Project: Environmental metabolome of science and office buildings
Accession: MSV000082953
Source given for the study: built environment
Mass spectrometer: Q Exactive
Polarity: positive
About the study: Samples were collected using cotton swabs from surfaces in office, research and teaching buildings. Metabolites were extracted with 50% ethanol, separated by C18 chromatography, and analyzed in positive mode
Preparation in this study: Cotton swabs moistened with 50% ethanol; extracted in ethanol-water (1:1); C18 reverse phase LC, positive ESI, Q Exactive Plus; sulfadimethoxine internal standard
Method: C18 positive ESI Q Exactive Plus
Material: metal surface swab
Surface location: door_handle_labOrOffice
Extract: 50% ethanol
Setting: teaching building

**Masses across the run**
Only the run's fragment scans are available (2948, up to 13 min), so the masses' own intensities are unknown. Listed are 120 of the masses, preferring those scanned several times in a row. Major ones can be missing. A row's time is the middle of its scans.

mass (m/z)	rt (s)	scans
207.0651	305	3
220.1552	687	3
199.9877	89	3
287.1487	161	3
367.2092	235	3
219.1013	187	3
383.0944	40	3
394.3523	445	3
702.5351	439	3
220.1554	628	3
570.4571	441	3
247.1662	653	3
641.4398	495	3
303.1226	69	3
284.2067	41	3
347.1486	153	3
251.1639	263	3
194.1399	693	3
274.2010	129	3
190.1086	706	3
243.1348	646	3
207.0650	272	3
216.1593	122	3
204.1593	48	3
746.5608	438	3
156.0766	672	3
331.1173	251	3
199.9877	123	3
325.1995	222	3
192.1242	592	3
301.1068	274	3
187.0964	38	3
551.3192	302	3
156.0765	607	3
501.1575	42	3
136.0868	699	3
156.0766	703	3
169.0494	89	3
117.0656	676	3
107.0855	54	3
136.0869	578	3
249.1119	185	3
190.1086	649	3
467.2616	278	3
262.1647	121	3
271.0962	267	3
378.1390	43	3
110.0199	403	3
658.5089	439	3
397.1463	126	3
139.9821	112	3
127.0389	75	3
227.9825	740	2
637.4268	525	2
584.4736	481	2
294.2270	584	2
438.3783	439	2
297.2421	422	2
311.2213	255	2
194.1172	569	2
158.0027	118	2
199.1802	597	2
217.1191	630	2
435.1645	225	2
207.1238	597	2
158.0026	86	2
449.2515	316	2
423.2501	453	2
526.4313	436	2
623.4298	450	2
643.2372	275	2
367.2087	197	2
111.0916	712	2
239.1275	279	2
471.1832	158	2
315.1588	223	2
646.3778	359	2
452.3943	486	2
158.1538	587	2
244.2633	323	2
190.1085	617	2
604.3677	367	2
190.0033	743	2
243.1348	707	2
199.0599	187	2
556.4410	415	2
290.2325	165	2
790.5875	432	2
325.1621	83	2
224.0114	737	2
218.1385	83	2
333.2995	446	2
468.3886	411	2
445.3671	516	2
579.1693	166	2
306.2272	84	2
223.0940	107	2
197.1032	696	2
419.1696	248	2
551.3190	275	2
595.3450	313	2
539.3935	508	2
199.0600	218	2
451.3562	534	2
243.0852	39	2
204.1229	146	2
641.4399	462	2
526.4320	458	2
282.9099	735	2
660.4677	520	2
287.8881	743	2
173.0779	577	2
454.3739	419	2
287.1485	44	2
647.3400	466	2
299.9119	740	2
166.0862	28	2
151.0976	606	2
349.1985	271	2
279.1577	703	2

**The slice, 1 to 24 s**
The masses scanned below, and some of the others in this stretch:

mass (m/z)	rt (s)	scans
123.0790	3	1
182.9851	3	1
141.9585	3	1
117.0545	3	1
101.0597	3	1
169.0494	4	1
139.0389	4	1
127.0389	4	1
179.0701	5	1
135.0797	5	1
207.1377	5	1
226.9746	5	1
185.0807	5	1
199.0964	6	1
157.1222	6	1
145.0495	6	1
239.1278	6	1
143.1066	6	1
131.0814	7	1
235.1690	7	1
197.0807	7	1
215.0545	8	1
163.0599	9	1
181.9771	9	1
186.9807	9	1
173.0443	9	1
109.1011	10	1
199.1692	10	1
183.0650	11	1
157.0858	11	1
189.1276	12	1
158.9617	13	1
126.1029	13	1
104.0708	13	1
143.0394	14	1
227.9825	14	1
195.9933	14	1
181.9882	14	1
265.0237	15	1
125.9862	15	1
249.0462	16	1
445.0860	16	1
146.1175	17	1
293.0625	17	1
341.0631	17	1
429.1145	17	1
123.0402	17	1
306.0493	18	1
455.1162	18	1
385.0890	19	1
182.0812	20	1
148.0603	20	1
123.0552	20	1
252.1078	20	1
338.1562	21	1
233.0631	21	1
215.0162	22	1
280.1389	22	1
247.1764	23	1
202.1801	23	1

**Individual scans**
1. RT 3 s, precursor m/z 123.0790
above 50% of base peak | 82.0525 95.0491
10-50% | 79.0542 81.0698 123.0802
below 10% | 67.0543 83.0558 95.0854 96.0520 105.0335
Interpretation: The ion is C8H11O+.

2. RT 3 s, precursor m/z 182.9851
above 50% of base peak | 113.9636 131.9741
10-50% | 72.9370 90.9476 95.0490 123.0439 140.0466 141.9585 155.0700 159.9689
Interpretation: Likely iron adduct ion: FeC5H7N2O2+.

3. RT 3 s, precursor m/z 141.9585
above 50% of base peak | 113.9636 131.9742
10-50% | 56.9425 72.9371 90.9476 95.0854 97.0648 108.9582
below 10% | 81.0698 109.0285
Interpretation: Reads as inorganic or metal-containing ion.

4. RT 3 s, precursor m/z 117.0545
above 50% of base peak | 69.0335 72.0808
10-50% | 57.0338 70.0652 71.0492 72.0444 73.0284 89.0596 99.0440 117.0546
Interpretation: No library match. No formula scored well. Mass differences fit H2O to 99.0440, CO to 89.0596, CH2O2 to 71.0492, C2H4O2 to 57.0338. By mass alone: 99.0440 C5H7O2+, 89.0596 C4H9O2+, 73.0284 C3H5O2+, 72.0444 C3H6NO+, 71.0492 C4H7O+, 69.0335 C4H5O+, 57.0338 C3H5O+.

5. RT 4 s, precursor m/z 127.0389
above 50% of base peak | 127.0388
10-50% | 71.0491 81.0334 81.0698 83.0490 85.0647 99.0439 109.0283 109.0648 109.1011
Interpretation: The ion is C6H7O3+.
Fragment ions:
  71.0491 C4H7O+
  81.0334 C5H5O+
  83.0490 C5H7O+
  99.0439 C5H7O2+
  109.0283 C6H5O2+
  127.0388 precursor

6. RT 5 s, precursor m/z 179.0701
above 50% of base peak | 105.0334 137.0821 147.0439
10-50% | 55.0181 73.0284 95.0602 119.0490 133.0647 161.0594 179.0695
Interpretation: The ion is C10H11O3+.
Fragment ions:
  55.0181 C3H3O+
  73.0284 C3H5O2+
  105.0334 C7H5O+
  119.0490 C8H7O+
  133.0647 C9H9O+
  147.0439 C9H7O2+
  161.0594 C10H9O2+
  179.0695 precursor

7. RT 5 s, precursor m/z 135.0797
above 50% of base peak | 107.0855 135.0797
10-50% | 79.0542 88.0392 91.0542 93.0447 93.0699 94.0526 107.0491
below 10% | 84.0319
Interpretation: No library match. No formula scored well. Mass differences fit CO to 107.0855, C2H4 to 107.0491, C2H2O to 93.0699. By mass alone: 107.0855 C8H11+, 107.0491 C7H7O+, 93.0699 C7H9+, 93.0447 C5H5N2+, 91.0542 C7H7+, 79.0542 C6H7+.

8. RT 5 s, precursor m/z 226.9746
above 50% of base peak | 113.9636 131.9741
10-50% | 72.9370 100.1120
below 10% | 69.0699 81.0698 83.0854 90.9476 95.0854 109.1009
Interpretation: Likely iron adduct ion: FeC6H7N2O4+.

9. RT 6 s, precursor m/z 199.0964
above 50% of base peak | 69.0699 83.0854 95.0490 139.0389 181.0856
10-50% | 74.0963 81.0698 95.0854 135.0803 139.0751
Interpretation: Likely formula C10H14O4 ([M+H]+, ion C10H15O4+).
Fragment ions:
  69.0699 C5H9+
  81.0698 C6H9+
  83.0854 C6H11+
  95.0490 C6H7O+
  95.0854 C7H11+
  135.0803 C9H11O+
  139.0389 C7H7O3+
  139.0751 C8H11O2+
  181.0856 C10H13O3+

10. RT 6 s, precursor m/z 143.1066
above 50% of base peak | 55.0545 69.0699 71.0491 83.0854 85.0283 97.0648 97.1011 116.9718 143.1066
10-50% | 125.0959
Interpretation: Likely formula C8H14O2 ([M+H]+, ion C8H15O2+).
Fragment ions:
  55.0545 C4H7+
  69.0699 C5H9+
  71.0491 C4H7O+
  83.0854 C6H11+
  85.0283 C4H5O2+
  97.0648 C6H9O+
  97.1011 C7H13+
  125.0959 C8H13O+
  143.1066 precursor

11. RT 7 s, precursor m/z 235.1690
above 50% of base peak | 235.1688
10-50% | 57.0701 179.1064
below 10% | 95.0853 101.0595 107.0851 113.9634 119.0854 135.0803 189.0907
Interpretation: Likely formula C15H22O2 ([M+H]+, ion C15H23O2+).
Structure candidates for C15H22O2 [M+H]+, most likely first:
  3,5-Ditert-butyl-4-hydroxybenzaldehyde, CC(C)(C)c1cc(C=O)cc(C(C)(C)C)c1O: 27%
  3,5-Di-tert-butylsalicylaldehyde, CC(C)(C)c1cc(C=O)c(O)c(C(C)(C)C)c1: 9%
  3,5-Di-tert-butylbenzoic acid, CC(C)(C)c1cc(C(=O)O)cc(C(C)(C)C)c1: 3%
  other: 61%
Fragment ions:
  57.0701 C4H9+
  95.0853 C7H11+
  101.0595 C5H9O2+
  107.0851 C8H11+
  119.0854 C9H11+
  135.0803 C9H11O+
  179.1064 C11H15O2+
  235.1688 precursor

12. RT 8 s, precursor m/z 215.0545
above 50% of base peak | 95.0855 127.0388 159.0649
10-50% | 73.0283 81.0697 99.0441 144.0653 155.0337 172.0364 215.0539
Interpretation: Likely formula C9H10O6 ([M+H]+, ion C9H11O6+).
Fragment ions:
  73.0283 C3H5O2+
  81.0697 C6H9+
  99.0441 C5H7O2+
  127.0388 C6H7O3+
  155.0337 C7H7O4+
  159.0649 C7H11O4+
  172.0364 C7H8O5+•
  215.0539 precursor

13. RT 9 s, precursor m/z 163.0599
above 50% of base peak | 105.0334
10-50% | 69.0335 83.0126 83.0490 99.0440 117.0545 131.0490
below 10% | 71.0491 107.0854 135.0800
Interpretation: The ion is C6H11O5+.
Fragment ions:
  69.0335 C4H5O+
  71.0491 C4H7O+
  83.0126 C4H3O2+
  83.0490 C5H7O+
  99.0440 C5H7O2+
  117.0545 C5H9O3+

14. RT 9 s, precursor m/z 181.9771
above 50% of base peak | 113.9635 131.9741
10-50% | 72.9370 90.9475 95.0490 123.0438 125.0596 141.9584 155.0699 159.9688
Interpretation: Likely iron adduct ion: FeC5H6N2O2+.

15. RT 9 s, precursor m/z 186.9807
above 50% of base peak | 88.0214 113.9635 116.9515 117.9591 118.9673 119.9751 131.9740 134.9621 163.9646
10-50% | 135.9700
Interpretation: Reads as inorganic or metal-containing ion.

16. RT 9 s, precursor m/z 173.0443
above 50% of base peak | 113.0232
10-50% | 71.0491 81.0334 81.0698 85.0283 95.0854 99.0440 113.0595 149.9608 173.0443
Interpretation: Ion formula probably C7H9O5+.
Fragment ions:
  71.0491 C4H7O+
  81.0334 C5H5O+
  85.0283 C4H5O2+
  99.0440 C5H7O2+
  113.0232 C5H5O3+
  173.0443 precursor

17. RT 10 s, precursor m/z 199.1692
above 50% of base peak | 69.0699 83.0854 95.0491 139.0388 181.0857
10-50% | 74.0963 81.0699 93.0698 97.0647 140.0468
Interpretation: Likely formula C12H22O2 ([M+H]+, ion C12H23O2+).
Structure candidates for C12H22O2 [M+H]+, most likely first:
  5-Dodecanolide, CCCCCCCC1CCCC(=O)O1: 14%
  3Z-Decenyl acetate, CCCCCCC=CCCOC(C)=O: 4%
  other: 82%
Fragment ions:
  69.0699 C5H9+
  81.0699 C6H9+
  83.0854 C6H11+
  93.0698 C7H9+
  95.0491 C6H7O+
  97.0647 C6H9O+

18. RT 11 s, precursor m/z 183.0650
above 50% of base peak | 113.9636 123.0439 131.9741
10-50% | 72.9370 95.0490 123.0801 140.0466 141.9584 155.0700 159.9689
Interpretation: Likely formula C9H10O4 ([M+H]+, ion C9H11O4+). Some main peaks are unassigned, so the spectrum may be mixed.

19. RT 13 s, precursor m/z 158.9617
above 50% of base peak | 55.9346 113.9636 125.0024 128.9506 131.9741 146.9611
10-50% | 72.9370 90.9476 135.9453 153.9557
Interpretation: Reads as salt cluster ion.

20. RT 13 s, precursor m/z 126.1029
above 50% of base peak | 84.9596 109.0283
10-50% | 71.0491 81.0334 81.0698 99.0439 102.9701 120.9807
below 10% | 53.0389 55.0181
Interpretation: Ion formula probably C6H12N3+. This spectrum alone may not be enough to confirm it. Some main peaks are unassigned, so the spectrum may be mixed.

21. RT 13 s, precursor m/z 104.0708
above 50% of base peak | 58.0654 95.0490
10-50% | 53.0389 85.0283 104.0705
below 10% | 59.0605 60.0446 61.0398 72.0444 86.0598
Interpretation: Ion formula probably C4H10NO2+.

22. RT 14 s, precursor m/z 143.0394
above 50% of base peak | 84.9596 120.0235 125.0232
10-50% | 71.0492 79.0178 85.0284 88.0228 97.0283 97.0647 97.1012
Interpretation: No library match. No formula scored well. By mass alone: 97.0647 C6H9O+, 71.0492 C4H7O+.

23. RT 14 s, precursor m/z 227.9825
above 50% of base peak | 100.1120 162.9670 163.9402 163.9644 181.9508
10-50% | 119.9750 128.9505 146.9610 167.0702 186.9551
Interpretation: Reads as inorganic or metal-containing ion. A better scan would help confirm this.

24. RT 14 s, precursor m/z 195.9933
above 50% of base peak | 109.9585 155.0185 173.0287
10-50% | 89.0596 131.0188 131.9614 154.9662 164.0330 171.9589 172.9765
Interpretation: Likely iron adduct ion: FeC6H8N2O2+. A better scan would help confirm this.

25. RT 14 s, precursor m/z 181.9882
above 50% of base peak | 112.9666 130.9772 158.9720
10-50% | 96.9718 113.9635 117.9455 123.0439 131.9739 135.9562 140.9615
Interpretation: Reads as inorganic or metal-containing ion. A better scan would help confirm this.

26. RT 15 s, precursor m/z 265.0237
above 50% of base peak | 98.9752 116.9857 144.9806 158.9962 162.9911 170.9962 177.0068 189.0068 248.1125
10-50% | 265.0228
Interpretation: Likely calcium adduct ion: CaC7H13O8+.

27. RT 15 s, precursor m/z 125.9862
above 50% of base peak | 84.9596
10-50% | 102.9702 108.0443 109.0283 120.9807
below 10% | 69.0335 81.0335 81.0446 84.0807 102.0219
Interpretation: Likely calcium adduct ion: CaC3H4NO2+.

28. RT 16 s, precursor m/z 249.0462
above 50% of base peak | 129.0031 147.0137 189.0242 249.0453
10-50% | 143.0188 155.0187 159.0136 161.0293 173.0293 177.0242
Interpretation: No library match. No formula scored well. Mass differences fit C2H4O2 to 189.0242.

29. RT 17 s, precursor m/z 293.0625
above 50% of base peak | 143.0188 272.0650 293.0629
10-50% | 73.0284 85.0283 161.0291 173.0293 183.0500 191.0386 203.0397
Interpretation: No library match. No formula scored well. By mass alone: 85.0283 C4H5O2+, 73.0284 C3H5O2+.

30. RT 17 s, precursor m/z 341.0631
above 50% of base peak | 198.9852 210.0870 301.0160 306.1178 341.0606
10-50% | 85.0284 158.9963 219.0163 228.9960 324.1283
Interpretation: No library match. No formula scored well. By mass alone: 85.0284 C4H5O2+.

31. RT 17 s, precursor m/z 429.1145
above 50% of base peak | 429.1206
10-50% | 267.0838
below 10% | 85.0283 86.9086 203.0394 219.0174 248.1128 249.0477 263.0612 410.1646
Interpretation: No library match. No formula scored well. By mass alone: 85.0283 C4H5O2+.

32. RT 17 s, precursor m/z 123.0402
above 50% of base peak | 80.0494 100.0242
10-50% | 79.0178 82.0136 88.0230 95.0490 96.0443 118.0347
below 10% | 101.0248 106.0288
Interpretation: Likely magnesium adduct ion: MgC4H7N2O+. A better scan would help confirm this.

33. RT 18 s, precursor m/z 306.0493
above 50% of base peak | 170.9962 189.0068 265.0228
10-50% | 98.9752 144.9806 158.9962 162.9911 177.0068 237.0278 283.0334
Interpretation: Reads as metal adduct ion.

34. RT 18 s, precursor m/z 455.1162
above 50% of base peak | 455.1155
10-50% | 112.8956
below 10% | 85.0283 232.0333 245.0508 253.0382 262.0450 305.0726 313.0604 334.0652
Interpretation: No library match. No formula scored well. By mass alone: 85.0283 C4H5O2+.

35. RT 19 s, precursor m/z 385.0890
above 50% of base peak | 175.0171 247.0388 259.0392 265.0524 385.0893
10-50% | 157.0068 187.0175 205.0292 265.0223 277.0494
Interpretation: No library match. No formula scored well.

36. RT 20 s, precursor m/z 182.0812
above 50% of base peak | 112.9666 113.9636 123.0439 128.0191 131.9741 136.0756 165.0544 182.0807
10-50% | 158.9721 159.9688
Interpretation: Likely Tyrosine, NC(Cc1ccc(O)cc1)C(=O)O (C9H11NO3, [M+H]+). Some main peaks are unassigned, so the spectrum may be mixed.

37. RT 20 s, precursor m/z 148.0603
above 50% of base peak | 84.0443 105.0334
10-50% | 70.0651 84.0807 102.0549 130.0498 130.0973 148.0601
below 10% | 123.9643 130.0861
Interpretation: Tentatively glutamic acid, NC(CCC(=O)O)C(=O)O (C5H9NO4, [M+H]+).
Structure candidates for C5H9NO4 [M+H]+, most likely first:
  glutamic acid, NC(CCC(=O)O)C(=O)O: 57%
  other: 43%
Fragment ions:
  70.0651 C4H8N+
  84.0443 C4H6NO+
  102.0549 C4H8NO2+
  130.0498 C5H8NO3+
  148.0601 precursor

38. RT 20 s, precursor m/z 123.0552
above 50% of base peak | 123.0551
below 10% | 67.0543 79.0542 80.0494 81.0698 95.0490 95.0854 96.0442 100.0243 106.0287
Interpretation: Likely Nicotinamide, NC(=O)c1cccnc1 (C6H6N2O, [M+H]+). Likely class: Pyridines and derivatives.
Structure candidates for C6H6N2O [M+H]+, most likely first:
  Nicotinamide, NC(=O)c1cccnc1: 83%
  other: 17%
Fragment ions:
  67.0543 C5H7+
  80.0494 C5H6N+
  96.0442 C5H6NO+
  106.0287 C6H4NO+
  123.0551 precursor

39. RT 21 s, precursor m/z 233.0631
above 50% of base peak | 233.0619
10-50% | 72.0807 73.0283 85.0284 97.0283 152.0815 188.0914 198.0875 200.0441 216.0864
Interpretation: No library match. No formula scored well. By mass alone: 152.0815 C7H10N3O+, 97.0283 C5H5O2+, 73.0283 C3H5O2+.

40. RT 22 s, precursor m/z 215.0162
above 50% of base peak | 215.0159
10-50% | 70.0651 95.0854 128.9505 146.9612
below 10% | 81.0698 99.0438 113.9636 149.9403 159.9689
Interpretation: Reads as inorganic or metal-containing ion.

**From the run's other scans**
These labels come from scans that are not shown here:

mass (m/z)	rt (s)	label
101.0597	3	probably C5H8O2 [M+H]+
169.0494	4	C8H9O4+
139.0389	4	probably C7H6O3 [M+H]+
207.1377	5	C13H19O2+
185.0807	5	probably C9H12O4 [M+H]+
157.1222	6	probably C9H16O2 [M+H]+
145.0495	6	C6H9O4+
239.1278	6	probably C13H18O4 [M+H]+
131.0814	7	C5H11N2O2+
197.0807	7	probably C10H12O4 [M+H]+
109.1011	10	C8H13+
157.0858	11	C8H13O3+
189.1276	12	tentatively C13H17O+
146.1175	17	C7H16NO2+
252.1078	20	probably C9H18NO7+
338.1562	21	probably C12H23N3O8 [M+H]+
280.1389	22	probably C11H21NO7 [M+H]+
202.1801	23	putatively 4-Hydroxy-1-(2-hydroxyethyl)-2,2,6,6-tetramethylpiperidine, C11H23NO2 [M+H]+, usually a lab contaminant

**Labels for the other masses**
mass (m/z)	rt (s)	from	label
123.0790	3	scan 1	probably C8H11O+
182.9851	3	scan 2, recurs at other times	probably an iron adduct ion (perhaps background, or a peak's tail)
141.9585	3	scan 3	probably an inorganic or metal-containing ion
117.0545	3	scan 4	unassigned
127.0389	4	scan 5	C6H7O3+
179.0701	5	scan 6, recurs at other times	C10H11O3+ (perhaps background, or a peak's tail)
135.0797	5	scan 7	unassigned
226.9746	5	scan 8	probably an iron adduct ion
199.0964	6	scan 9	probably C10H14O4 [M+H]+
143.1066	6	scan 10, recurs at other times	probably C8H14O2 [M+H]+ (perhaps background, or a peak's tail)
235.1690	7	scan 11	probably C15H22O2 [M+H]+
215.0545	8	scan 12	probably C9H10O6 [M+H]+
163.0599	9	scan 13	C6H11O5+
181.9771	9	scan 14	probably an iron adduct ion
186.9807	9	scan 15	probably an inorganic or metal-containing ion
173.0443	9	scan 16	tentatively C7H9O5+
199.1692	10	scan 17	probably C12H22O2 [M+H]+
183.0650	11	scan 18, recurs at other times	probably C9H10O4 [M+H]+ (the spectrum may be mixed) (perhaps background, or a peak's tail)
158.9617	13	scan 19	probably a salt cluster ion
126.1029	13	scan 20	tentatively C6H12N3+ (the spectrum may be mixed)
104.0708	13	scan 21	tentatively C4H10NO2+
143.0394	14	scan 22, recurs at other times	unassigned (perhaps background, or a peak's tail)
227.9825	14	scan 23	probably an inorganic or metal-containing ion
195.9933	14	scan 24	probably an iron adduct ion
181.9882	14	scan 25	probably an inorganic or metal-containing ion
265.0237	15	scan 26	probably a calcium adduct ion
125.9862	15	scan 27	probably a calcium adduct ion
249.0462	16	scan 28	unassigned
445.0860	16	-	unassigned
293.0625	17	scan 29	unassigned
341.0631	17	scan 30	unassigned
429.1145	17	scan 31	unassigned
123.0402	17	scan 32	probably a magnesium adduct ion
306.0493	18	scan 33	probably a metal adduct ion
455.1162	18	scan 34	unassigned
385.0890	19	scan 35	unassigned
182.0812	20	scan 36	likely Tyrosine, C9H11NO3 [M+H]+ (the spectrum may be mixed)
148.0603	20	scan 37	tentatively glutamic acid, C5H9NO4 [M+H]+
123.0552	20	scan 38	likely Nicotinamide, C6H6N2O [M+H]+
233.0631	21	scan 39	unassigned
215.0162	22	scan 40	probably an inorganic or metal-containing ion
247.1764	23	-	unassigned